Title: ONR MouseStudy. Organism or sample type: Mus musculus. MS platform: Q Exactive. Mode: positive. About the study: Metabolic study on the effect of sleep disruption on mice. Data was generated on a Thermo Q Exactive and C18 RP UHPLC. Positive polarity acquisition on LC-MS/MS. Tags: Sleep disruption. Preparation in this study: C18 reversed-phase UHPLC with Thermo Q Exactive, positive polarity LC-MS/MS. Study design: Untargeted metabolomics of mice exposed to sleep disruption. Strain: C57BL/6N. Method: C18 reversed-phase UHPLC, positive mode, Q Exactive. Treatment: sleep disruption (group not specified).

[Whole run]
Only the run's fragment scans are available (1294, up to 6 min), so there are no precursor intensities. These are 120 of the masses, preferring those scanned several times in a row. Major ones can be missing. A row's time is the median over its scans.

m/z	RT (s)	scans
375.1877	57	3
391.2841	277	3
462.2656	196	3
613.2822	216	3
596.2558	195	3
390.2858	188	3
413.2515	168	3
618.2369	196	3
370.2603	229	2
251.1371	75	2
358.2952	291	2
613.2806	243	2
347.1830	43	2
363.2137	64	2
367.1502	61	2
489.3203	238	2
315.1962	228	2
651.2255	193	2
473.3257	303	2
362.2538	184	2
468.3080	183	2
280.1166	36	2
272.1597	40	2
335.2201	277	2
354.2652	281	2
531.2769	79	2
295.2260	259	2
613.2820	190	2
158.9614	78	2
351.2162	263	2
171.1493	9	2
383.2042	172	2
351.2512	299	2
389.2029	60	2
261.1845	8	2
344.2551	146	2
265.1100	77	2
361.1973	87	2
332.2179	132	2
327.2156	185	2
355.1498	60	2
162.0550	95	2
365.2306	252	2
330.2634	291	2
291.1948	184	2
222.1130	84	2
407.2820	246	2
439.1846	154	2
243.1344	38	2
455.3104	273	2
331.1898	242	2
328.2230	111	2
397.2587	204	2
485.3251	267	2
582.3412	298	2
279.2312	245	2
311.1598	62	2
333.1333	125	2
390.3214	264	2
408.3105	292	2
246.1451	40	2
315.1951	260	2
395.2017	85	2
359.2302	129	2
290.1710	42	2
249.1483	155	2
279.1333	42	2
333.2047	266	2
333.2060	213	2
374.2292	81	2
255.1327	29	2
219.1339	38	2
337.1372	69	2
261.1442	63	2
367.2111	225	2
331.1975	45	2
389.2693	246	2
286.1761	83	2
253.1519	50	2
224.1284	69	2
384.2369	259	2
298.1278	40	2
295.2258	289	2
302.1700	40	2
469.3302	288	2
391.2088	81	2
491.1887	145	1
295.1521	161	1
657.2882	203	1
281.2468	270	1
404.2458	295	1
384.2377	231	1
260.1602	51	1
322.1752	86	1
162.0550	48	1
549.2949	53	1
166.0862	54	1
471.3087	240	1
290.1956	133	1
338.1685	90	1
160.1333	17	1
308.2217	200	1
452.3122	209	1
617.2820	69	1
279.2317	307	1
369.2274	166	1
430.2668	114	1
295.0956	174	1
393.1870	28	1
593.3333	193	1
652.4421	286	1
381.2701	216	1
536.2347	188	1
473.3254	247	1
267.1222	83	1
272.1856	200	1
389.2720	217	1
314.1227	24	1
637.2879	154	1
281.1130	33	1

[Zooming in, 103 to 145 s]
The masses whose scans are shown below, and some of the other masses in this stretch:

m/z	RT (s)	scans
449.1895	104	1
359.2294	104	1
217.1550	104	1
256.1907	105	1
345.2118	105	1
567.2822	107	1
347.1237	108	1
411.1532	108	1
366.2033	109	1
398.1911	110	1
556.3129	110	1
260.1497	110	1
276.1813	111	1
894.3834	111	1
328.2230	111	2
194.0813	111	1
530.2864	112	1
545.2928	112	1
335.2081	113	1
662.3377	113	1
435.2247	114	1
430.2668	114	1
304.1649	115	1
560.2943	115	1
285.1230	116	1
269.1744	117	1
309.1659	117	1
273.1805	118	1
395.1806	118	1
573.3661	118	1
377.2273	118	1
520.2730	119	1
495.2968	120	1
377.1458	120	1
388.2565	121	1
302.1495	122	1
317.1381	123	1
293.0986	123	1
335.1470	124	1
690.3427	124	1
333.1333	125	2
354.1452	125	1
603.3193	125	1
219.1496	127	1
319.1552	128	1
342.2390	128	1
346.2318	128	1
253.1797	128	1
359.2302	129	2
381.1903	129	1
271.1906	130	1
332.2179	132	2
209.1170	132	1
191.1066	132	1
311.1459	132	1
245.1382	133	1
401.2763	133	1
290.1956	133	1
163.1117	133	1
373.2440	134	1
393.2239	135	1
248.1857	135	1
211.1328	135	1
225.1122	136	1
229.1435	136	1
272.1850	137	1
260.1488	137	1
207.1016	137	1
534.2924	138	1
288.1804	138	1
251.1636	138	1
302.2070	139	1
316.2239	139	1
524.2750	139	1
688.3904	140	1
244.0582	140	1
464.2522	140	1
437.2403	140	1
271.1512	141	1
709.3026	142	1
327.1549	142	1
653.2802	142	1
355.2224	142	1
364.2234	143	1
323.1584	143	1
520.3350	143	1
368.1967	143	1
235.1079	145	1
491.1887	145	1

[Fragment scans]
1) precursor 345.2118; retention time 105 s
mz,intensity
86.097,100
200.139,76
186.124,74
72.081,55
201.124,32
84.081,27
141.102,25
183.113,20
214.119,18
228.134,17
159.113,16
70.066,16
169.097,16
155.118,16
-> Ion C15H29N4O5+, likely [M+H]+ of C15H28N4O5; structure open.
Annotated peaks: 70.066: C4H8N+; 72.081: C4H10N+; 84.081: C5H10N+; 86.097: C5H12N+; 141.102: C7H13N2O+; 155.118: C8H15N2O+; 159.113: C7H15N2O2+; 169.097: C8H13N2O2+; 183.113: C9H15N2O2+; 186.124: C8H16N3O2+; 200.139: C9H18N3O2+; 201.124: C9H17N2O3+; 214.119: C9H16N3O3+; 228.134: C10H18N3O3+

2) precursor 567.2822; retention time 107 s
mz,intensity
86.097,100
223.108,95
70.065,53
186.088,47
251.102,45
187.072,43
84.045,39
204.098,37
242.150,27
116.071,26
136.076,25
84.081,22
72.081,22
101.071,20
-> Low-mass fragments fit 116.071 C5H10NO2+, 101.071 C4H9N2O+, 86.097 C5H12N+, 84.081 C5H10N+, 84.045 C4H6NO+, 72.081 C4H10N+, 70.065 C4H8N+. No formula scored well. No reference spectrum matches.

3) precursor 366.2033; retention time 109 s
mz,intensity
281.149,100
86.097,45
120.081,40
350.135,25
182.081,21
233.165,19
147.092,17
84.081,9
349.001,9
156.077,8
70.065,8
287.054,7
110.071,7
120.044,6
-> Ion C18H28N3O5+, likely [M+H]+ of C18H27N3O5; structure open. Class: Polypeptides.
Annotated peaks: 70.065: C4H8N+; 84.081: C5H10N+; 86.097: C5H12N+; 110.071: C5H8N3+; 120.044: C7H6NO+; 120.081: C8H10N+; 147.092: C9H11N2+; 156.077: C6H10N3O2+; 182.081: C9H12NO3+; 233.165: C14H21N2O+; 281.149: C14H21N2O4+

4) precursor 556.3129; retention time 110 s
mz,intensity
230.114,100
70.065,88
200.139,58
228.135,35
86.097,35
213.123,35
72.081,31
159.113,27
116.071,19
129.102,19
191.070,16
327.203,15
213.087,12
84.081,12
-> Ion C24H42N7O8+, likely [M+H]+ of C24H41N7O8; structure open.
Candidates for C24H41N7O8 [M+H]+, with the chance of each: CCC(C)C(NC(=O)C(N)CC(N)=O)C(=O)NC(C(=O)N1CCCC1C(=O)NC(CC(N)=O)C(=O)O)C(C)C (in silico), p=0.10; none of these, p=0.90
Annotated peaks: 70.065: C4H8N+; 72.081: C4H10N+; 84.081: C5H10N+; 86.097: C5H12N+; 116.071: C5H10NO2+; 129.102: C6H13N2O+; 159.113: C7H15N2O2+; 191.070: C11H11O3+; 200.139: C9H18N3O2+; 213.123: C10H17N2O3+; 228.135: C10H18N3O3+

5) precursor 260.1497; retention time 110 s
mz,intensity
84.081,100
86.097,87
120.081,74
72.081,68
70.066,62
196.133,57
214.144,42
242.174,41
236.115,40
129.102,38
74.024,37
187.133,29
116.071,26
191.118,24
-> Best ion formula, uncertain: C12H22NO5+. Class: Carboxylic acids and derivatives.
Annotated peaks: 70.066: C4H8N+; 72.081: C4H10N+; 74.024: C2H4NO2+; 84.081: C5H10N+; 86.097: C5H12N+; 116.071: C5H10NO2+; 120.081: C8H10N+; 187.133: C10H19O3+; 196.133: C11H18NO2+; 214.144: C11H20NO3+

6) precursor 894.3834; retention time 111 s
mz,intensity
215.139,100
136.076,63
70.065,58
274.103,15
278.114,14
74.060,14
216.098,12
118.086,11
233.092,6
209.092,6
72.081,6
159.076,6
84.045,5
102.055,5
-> Low-mass fragments fit 118.086 C5H12NO2+, 74.060 C3H8NO+, 72.081 C4H10N+, 70.065 C4H8N+. No formula scored well. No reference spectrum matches.

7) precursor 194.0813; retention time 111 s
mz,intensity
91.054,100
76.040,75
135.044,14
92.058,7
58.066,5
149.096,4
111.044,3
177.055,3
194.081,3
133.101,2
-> [M+H]+ of C10H11NO3: Phenylacetylglycine, O=C(O)CNC(=O)Cc1ccccc1. Class: Carboxylic acids and derivatives.
Candidates for C10H11NO3 [M+H]+, with the chance of each: Phenylacetylglycine, O=C(O)CNC(=O)Cc1ccccc1, p=0.92; none of these, p=0.08
Annotated peaks: 58.066: C3H8N+; 76.040: C2H6NO2+; 91.054: C7H7+ benzyl/tropylium; 135.044: C8H7O2+; 194.081: C10H12NO3+ precursor

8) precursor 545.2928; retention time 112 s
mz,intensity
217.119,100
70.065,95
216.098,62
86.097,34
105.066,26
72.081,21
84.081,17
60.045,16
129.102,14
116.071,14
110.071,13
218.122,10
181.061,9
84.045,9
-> Low-mass fragments fit 116.071 C5H10NO2+, 86.097 C5H12N+, 84.081 C5H10N+, 84.045 C4H6NO+, 72.081 C4H10N+, 70.065 C4H8N+, 60.045 C2H6NO+. No formula scored well. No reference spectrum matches.

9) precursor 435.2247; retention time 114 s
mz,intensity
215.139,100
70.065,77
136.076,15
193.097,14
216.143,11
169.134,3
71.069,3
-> Ion C21H31N4O6+, likely [M+H]+ of C21H30N4O6; structure open.
Candidates for C21H30N4O6 [M+H]+, with the chance of each: CC(C)C(NC(=O)C1CCCN1C(=O)C(Cc1ccc(O)cc1)NC(=O)CN)C(=O)O (in silico), p=0.21; none of these, p=0.79
Annotated peaks: 70.065: C4H8N+; 136.076: C8H10NO+; 193.097: C10H13N2O2+; 215.139: C10H19N2O3+

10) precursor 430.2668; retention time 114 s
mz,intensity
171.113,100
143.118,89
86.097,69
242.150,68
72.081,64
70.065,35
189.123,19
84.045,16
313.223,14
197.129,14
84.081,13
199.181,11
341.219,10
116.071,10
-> Ion C19H36N5O6+, likely [M+H]+ of C19H35N5O6; structure open. Class: Carboxylic acids and derivatives.
Annotated peaks: 70.065: C4H8N+; 72.081: C4H10N+; 84.045: C4H6NO+; 84.081: C5H10N+; 86.097: C5H12N+; 116.071: C5H10NO2+; 143.118: C7H15N2O+; 171.113: C8H15N2O2+; 189.123: C8H17N2O3+; 197.129: C10H17N2O2+; 199.181: C11H23N2O+; 242.150: C11H20N3O3+; 313.223: C15H29N4O3+; 341.219: C16H29N4O4+

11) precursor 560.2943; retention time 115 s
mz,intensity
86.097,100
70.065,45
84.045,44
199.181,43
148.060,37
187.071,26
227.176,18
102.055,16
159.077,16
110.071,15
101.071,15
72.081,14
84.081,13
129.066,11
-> Ion C24H42N5O10+, likely [M+H]+ of C24H41N5O10; structure open. Class: Polypeptides.
Annotated peaks: 70.065: C4H8N+; 72.081: C4H10N+; 84.045: C4H6NO+; 84.081: C5H10N+; 86.097: C5H12N+; 101.071: C4H9N2O+; 102.055: C4H8NO2+; 110.071: C5H8N3+; 129.066: C5H9N2O2+; 148.060: C5H10NO4+; 159.077: C6H11N2O3+; 187.071: C7H11N2O4+; 199.181: C11H23N2O+; 227.176: C12H23N2O2+

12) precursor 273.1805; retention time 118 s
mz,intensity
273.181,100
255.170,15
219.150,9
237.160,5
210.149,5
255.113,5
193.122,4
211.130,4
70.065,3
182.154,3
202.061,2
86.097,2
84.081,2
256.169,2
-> Ion C13H25N2O4+, likely [M+H]+ of C13H24N2O4; structure open.
Annotated peaks: 70.065: C4H8N+; 84.081: C5H10N+; 86.097: C5H12N+; 182.154: C11H20NO+; 193.122: C12H17O2+; 210.149: C12H20NO2+; 219.150: C13H19N2O+; 237.160: C13H21N2O2+; 255.170: C13H23N2O3+; 273.181: C13H25N2O4+ precursor

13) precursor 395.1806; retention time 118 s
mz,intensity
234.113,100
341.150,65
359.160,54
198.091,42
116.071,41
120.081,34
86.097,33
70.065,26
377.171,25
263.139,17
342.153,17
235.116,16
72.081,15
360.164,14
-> Ion C19H27N2O7+, likely [M+H]+ of C19H26N2O7; structure open. Class: Carboxylic acids and derivatives.
Annotated peaks: 70.065: C4H8N+; 72.081: C4H10N+; 86.097: C5H12N+; 116.071: C5H10NO2+; 120.081: C8H10N+; 198.091: C13H12NO+; 234.113: C13H16NO3+; 263.139: C14H19N2O3+; 341.150: C19H21N2O4+; 359.160: C19H23N2O5+; 377.171: C19H25N2O6+

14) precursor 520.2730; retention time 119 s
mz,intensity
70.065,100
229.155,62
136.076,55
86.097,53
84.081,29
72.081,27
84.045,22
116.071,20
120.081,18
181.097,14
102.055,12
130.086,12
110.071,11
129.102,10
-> Best ion formula, uncertain: C25H38N5O7+. A better scan would help confirm this.
Candidates for C25H37N5O7 [M+H]+, with the chance of each: CC(C)CC(N)C(=O)NC(CCC(N)=O)C(=O)N1CCCC1C(=O)NC(Cc1ccc(O)cc1)C(=O)O (in silico), p=0.10; none of these, p=0.90
Annotated peaks: 70.065: C4H8N+; 72.081: C4H10N+; 84.045: C4H6NO+; 84.081: C5H10N+; 86.097: C5H12N+; 102.055: C4H8NO2+; 110.071: C5H8N3+; 116.071: C5H10NO2+; 120.081: C8H10N+; 129.102: C6H13N2O+; 130.086: C6H12NO2+; 136.076: C8H10NO+; 181.097: C9H13N2O2+; 229.155: C11H21N2O3+

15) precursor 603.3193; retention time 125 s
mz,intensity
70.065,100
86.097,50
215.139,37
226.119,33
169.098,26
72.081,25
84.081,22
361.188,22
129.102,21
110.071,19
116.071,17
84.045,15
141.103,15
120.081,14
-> Low-mass fragments fit 120.081 C8H10N+, 116.071 C5H10NO2+, 86.097 C5H12N+, 84.081 C5H10N+, 84.045 C4H6NO+, 72.081 C4H10N+, 70.065 C4H8N+. No formula scored well. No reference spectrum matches.

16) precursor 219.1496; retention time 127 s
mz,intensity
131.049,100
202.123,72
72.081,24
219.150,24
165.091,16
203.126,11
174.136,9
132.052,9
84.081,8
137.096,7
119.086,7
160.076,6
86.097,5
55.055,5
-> [M+H]+ of C13H18N2O; best candidate, uncertain: Cinnamoyl putrescin, NCCCCNC(=O)C=Cc1ccccc1. Class: Cinnamic acids and derivatives.
Candidates for C13H18N2O [M+H]+, with the chance of each: Cinnamoyl putrescin, NCCCCNC(=O)C=Cc1ccccc1, p=0.64; none of these, p=0.36
Annotated peaks: 55.055: C4H7+; 72.081: C4H10N+; 84.081: C5H10N+; 86.097: C5H12N+; 119.086: C9H11+; 131.049: C9H7O+; 137.096: C9H13O+; 160.076: C10H10NO+; 202.123: C13H16NO+; 219.150: C13H19N2O+ precursor

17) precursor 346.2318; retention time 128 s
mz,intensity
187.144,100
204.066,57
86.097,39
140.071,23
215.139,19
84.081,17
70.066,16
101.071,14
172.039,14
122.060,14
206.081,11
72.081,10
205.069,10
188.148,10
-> Ion C16H32N3O5+, likely [M+H]+ of C16H31N3O5; structure open. Class: Polypeptides.
Candidates for C16H31N3O5 [M+H]+, with the chance of each: Thr-Ile-Ile, CCC(C)C(NC(=O)C(NC(=O)C(N)C(C)O)C(C)CC)C(=O)O, p=0.18; Thr-Leu-Ile, CCC(C)C(NC(=O)C(CC(C)C)NC(=O)C(N)C(C)O)C(=O)O, p=0.05; Thr-Ile-Leu, CCC(C)C(NC(=O)C(N)C(C)O)C(=O)NC(CC(C)C)C(=O)O, p=0.04; none of these, p=0.73
Annotated peaks: 70.066: C4H8N+; 72.081: C4H10N+; 84.081: C5H10N+; 86.097: C5H12N+; 101.071: C4H9N2O+; 122.060: C7H8NO+; 140.071: C7H10NO2+; 172.039: C10H6NO2+; 187.144: C9H19N2O2+; 215.139: C10H19N2O3+

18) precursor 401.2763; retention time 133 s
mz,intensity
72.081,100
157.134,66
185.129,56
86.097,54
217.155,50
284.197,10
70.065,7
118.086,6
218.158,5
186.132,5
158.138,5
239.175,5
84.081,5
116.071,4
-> Ion C19H37N4O5+, likely [M+H]+ of C19H36N4O5; structure open.
Candidates for C19H36N4O5 [M+H]+, with the chance of each: CCC(C)C(NC(=O)C(C)N)C(=O)NC(C(=O)NC(C(=O)O)C(C)C)C(C)C, p=0.29; CC(C)CC(NC(=O)C(C)N)C(=O)NC(C(=O)NC(C(=O)O)C(C)C)C(C)C (in silico), p=0.03; none of these, p=0.68
Annotated peaks: 70.065: C4H8N+; 72.081: C4H10N+; 84.081: C5H10N+; 86.097: C5H12N+; 116.071: C5H10NO2+; 118.086: C5H12NO2+; 157.134: C8H17N2O+; 185.129: C9H17N2O2+; 217.155: C10H21N2O3+; 239.175: C13H23N2O2+; 284.197: C14H26N3O3+

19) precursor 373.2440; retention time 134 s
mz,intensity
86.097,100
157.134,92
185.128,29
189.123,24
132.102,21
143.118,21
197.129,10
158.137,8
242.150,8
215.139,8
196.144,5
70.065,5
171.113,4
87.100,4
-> Ion C17H33N4O5+, likely [M+H]+ of C17H32N4O5; structure open. Class: Polypeptides.
Annotated peaks: 70.065: C4H8N+; 86.097: C5H12N+; 132.102: C6H14NO2+; 143.118: C7H15N2O+; 157.134: C8H17N2O+; 171.113: C8H15N2O2+; 185.128: C9H17N2O2+; 189.123: C8H17N2O3+; 196.144: C10H18N3O+; 197.129: C10H17N2O2+; 215.139: C10H19N2O3+; 242.150: C11H20N3O3+

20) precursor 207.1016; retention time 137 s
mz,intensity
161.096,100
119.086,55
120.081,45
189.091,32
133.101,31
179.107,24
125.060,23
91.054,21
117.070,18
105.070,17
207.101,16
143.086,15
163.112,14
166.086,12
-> Neutral losses: H2O to 189.091, CO to 179.107, CH2O2 to 161.096, CH2O2 + H2O to 143.086. Low-mass fragments fit 143.086 C11H11+, 119.086 C9H11+, 117.070 C9H9+, 105.070 C8H9+, 91.054 C7H7+. No formula scored well. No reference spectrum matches.

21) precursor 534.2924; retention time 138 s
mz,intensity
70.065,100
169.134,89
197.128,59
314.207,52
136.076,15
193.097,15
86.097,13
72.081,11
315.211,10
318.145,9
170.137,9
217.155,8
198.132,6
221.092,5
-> Ion C26H40N5O7+, likely [M+H]+ of C26H39N5O7; structure open.
Candidates for C26H39N5O7 [M+H]+, with the chance of each: CC(C)C(NC(=O)C(NC(=O)C1CCCN1C(=O)C(Cc1ccc(O)cc1)NC(=O)CN)C(C)C)C(=O)O (in silico), p=0.19; none of these, p=0.81
Annotated peaks: 70.065: C4H8N+; 72.081: C4H10N+; 86.097: C5H12N+; 136.076: C8H10NO+; 169.134: C9H17N2O+; 193.097: C10H13N2O2+; 197.128: C10H17N2O2+; 217.155: C10H21N2O3+; 221.092: C11H13N2O3+; 314.207: C15H28N3O4+; 318.145: C16H20N3O4+

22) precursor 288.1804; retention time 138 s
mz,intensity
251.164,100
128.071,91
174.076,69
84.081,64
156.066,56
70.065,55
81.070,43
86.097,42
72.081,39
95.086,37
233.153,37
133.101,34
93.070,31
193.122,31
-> Best ion formula, uncertain: C14H26NO5+.
Annotated peaks: 81.070: C6H9+; 93.070: C7H9+; 95.086: C7H11+; 156.066: C7H10NO3+; 174.076: C7H12NO4+; 193.122: C12H17O2+

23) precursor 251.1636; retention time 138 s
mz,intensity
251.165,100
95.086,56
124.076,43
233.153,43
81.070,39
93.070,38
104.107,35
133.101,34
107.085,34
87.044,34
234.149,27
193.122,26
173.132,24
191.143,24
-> Neutral losses: H2O to 233.153, C2H4O2 to 191.143. Low-mass fragments fit 173.132 C13H17+, 107.085 C8H11+, 104.107 C5H14NO+, 95.086 C7H11+, 93.070 C7H9+, 87.044 C4H7O2+, 81.070 C6H9+. No formula scored well. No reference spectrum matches.

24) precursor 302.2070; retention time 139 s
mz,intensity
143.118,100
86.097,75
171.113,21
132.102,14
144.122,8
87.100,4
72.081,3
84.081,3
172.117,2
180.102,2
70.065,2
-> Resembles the [M+H]+ spectrum of ValylIsoleucine (CCC(C)C(NC(=O)C(N)C(C)C)C(=O)O, m/z 231.1703); the precursor differs by +C3H5NO. So [M+H]+ of C14H27N3O4. The formula is firmer than the structure.
Annotated peaks: 70.065: C4H8N+; 72.081: C4H10N+; 84.081: C5H10N+; 86.097: C5H12N+; 132.102: C6H14NO2+; 143.118: C7H15N2O+

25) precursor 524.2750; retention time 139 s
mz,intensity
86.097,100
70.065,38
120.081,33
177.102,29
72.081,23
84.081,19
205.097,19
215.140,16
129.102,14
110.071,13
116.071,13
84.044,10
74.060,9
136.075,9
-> Best ion formula, uncertain: C27H39N3NaO6+. This ion alone may not settle the call.
Annotated peaks: 70.065: C4H8N+; 72.081: C4H10N+; 74.060: C3H8NO+; 84.044: C4H6NO+; 84.081: C5H10N+; 86.097: C5H12N+; 110.071: C5H8N3+; 116.071: C5H10NO2+; 120.081: C8H10N+; 129.102: C6H13N2O+; 136.075: C8H10NO+; 177.102: C10H13N2O+

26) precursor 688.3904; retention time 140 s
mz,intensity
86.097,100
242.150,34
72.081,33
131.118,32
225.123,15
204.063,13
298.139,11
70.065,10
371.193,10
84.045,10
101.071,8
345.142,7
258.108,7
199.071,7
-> Ion C30H54N7O11+, likely [M+H]+ of C30H53N7O11; structure open.
Annotated peaks: 70.065: C4H8N+; 72.081: C4H10N+; 84.045: C4H6NO+; 86.097: C5H12N+; 101.071: C4H9N2O+; 131.118: C6H15N2O+; 204.063: C7H6N7O+; 225.123: C11H17N2O3+; 242.150: C11H20N3O3+

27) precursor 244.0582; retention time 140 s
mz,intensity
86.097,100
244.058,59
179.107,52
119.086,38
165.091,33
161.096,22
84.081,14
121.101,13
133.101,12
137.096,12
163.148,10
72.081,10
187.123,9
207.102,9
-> Best ion formula, uncertain: C11H11NNaO4+. This ion alone may not settle the call. Some main peaks are unassigned, so the spectrum may be mixed.

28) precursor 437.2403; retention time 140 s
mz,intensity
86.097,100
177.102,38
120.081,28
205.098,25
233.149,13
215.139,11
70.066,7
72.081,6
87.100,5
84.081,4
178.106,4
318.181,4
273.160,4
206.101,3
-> Ion C21H33N4O6+, likely [M+H]+ of C21H32N4O6; structure open. Class: Polypeptides.
Annotated peaks: 70.066: C4H8N+; 72.081: C4H10N+; 84.081: C5H10N+; 86.097: C5H12N+; 120.081: C8H10N+; 177.102: C10H13N2O+; 205.098: C11H13N2O2+; 215.139: C10H19N2O3+; 233.149: C10H21N2O4+

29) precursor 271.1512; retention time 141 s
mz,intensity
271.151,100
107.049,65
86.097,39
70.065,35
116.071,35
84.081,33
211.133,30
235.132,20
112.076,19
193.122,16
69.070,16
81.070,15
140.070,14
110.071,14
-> Neutral losses: 2 H2O to 235.132. Low-mass fragments fit 86.097 C5H12N+, 84.081 C5H10N+, 81.070 C6H9+, 70.065 C4H8N+, 69.070 C5H9+. Tentative formulas, best first: C8H24N4O4P+ 0.28. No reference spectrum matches.

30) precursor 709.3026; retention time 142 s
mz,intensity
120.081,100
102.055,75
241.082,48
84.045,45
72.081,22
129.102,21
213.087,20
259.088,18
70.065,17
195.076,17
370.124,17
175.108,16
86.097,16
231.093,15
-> Low-mass fragments fit 120.081 C8H10N+, 102.055 C4H8NO2+, 86.097 C5H12N+, 84.045 C4H6NO+, 72.081 C4H10N+, 70.065 C4H8N+. Tentative formulas, best first: C30H49N2O17+ 0.11. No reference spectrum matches.

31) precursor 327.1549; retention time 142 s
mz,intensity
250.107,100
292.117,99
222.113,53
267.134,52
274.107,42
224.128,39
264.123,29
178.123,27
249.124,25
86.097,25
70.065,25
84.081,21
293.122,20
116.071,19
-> Best ion formula, uncertain: C15H23N2O6+.
Annotated peaks: 70.065: C4H8N+; 84.081: C5H10N+; 86.097: C5H12N+; 116.071: C5H10NO2+; 178.123: C11H16NO+; 222.113: C12H16NO3+; 224.128: C12H18NO3+; 249.124: C13H17N2O3+; 250.107: C13H16NO4+; 264.123: C14H18NO4+; 267.134: C13H19N2O4+; 274.107: C15H16NO4+; 292.117: C15H18NO5+

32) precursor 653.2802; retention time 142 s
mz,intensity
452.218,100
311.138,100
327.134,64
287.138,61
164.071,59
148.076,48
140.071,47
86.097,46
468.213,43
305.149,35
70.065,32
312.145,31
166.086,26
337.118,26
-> Low-mass fragments fit 86.097 C5H12N+, 70.065 C4H8N+. No formula scored well. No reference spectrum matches.

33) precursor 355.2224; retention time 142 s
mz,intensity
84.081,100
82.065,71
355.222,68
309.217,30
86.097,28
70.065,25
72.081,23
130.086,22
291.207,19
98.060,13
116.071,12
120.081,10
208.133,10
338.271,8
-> Ion C18H31N2O5+, likely [M+H]+ of C18H30N2O5; structure open.
Annotated peaks: 70.065: C4H8N+; 72.081: C4H10N+; 82.065: C5H8N+; 84.081: C5H10N+; 86.097: C5H12N+; 98.060: C5H8NO+; 116.071: C5H10NO2+; 120.081: C8H10N+; 130.086: C6H12NO2+; 208.133: C12H18NO2+; 291.207: C17H27N2O2+; 309.217: C17H29N2O3+; 355.222: C18H31N2O5+ precursor

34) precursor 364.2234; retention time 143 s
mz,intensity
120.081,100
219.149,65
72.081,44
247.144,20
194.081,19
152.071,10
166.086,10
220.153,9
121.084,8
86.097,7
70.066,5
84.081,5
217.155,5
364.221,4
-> [M+H]+ of C19H29N3O4; a weak lead is Val-Phe-Val, CC(C)C(N)C(=O)NC(Cc1ccccc1)C(=O)NC(C(=O)O)C(C)C or something close to it. Class: Polypeptides.
Annotated peaks: 70.066: C4H8N+; 72.081: C4H10N+; 84.081: C5H10N+; 86.097: C5H12N+; 120.081: C8H10N+; 152.071: C8H10NO2+; 166.086: C9H12NO2+; 194.081: C10H12NO3+; 217.155: C10H21N2O3+; 219.149: C13H19N2O+; 247.144: C14H19N2O2+; 364.221: C19H30N3O4+ precursor

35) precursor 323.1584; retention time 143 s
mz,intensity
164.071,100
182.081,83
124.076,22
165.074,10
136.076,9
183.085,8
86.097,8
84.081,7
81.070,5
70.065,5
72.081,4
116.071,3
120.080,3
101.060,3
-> Best ion formula, uncertain: C16H23N2O5+.
Annotated peaks: 70.065: C4H8N+; 72.081: C4H10N+; 81.070: C6H9+; 84.081: C5H10N+; 86.097: C5H12N+; 124.076: C7H10NO+; 136.076: C8H10NO+; 164.071: C9H10NO2+; 182.081: C9H12NO3+

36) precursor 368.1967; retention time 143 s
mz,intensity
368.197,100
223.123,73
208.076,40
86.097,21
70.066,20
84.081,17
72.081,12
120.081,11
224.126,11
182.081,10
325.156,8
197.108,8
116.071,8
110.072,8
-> Precursor ion composition C21H26N3O3+; no structure assigned.
Annotated peaks: 70.066: C4H8N+; 72.081: C4H10N+; 84.081: C5H10N+; 86.097: C5H12N+; 110.072: C5H8N3+; 116.071: C5H10NO2+; 120.081: C8H10N+; 182.081: C9H12NO3+; 197.108: C13H13N2+; 208.076: C14H10NO+; 223.123: C15H15N2+; 325.156: C19H21N2O3+; 368.197: C21H26N3O3+ precursor

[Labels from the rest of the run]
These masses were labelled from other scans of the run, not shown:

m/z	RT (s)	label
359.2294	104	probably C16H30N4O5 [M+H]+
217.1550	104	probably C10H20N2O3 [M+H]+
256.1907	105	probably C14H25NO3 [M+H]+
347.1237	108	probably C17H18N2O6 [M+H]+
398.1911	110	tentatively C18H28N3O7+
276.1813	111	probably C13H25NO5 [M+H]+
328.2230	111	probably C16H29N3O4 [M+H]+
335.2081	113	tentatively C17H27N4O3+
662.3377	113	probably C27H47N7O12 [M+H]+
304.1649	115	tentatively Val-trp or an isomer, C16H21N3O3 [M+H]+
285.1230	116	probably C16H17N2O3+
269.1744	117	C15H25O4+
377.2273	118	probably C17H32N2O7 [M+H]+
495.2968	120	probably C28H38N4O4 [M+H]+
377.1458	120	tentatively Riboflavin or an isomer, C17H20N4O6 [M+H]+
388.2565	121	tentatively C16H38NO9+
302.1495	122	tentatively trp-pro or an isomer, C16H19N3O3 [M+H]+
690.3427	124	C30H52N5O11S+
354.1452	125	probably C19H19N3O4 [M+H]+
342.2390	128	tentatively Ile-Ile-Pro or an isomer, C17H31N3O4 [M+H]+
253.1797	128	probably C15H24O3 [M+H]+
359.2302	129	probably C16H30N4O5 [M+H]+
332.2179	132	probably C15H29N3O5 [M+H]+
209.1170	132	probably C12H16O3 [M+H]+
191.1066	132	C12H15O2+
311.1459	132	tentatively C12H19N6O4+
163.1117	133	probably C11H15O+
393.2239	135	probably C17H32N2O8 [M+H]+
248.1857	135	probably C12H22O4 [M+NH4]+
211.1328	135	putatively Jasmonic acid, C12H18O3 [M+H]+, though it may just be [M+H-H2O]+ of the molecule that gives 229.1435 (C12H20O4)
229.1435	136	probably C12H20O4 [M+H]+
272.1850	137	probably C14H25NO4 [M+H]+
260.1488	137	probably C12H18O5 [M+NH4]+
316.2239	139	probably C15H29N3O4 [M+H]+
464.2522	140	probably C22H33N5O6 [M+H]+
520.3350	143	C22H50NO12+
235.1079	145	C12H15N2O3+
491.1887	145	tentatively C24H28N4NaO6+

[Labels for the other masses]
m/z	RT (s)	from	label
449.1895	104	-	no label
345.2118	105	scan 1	probably C15H28N4O5 [M+H]+
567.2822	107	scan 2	no label
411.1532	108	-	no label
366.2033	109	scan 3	probably C18H27N3O5 [M+H]+
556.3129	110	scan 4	probably C24H41N7O8 [M+H]+
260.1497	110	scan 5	tentatively C12H22NO5+
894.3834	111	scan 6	no label
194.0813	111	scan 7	Phenylacetylglycine, C10H11NO3 [M+H]+
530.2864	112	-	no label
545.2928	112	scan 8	no label
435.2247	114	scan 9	probably C21H30N4O6 [M+H]+
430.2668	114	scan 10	probably C19H35N5O6 [M+H]+
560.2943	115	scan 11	probably C24H41N5O10 [M+H]+
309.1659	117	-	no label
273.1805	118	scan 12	probably C13H24N2O4 [M+H]+
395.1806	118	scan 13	probably C19H26N2O7 [M+H]+
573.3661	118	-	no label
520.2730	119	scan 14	tentatively C25H38N5O7+
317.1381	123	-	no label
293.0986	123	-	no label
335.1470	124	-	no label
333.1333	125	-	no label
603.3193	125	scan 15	no label
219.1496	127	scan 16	tentatively Cinnamoyl putrescin, C13H18N2O [M+H]+
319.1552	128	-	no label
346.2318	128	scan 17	probably C16H31N3O5 [M+H]+
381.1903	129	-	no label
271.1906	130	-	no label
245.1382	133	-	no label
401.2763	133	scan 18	probably C19H36N4O5 [M+H]+
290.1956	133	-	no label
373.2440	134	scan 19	probably C17H32N4O5 [M+H]+
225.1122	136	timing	probably [M+H-H2O]+ of the molecule that gives 260.1488 (C12H18O5)
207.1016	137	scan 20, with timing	probably [M+H-2H2O]+ of the molecule that gives 260.1488 (C12H18O5)
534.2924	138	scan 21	probably C26H39N5O7 [M+H]+
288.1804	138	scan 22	tentatively C14H26NO5+
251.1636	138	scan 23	no label
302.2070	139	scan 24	probably C14H27N3O4 [M+H]+
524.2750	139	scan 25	tentatively C27H39N3NaO6+
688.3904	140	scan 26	probably C30H53N7O11 [M+H]+
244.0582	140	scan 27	tentatively C11H11NNaO4+ (the spectrum may be mixed)
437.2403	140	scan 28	probably C21H32N4O6 [M+H]+
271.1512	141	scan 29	no label
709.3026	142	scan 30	no label
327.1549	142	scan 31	tentatively C15H23N2O6+
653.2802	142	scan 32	no label
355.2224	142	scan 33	probably C18H30N2O5 [M+H]+
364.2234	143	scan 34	tentatively Val-Phe-Val or an isomer, C19H29N3O4 [M+H]+
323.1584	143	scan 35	tentatively C16H23N2O5+
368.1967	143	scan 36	C21H26N3O3+

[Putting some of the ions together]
- At 137 s, 3 masses probably come from one molecule, C12H18O5: 260.1488 [M+NH4]+, 225.1122 [M+H-H2O]+ and 207.1016 [M+H-2H2O]+.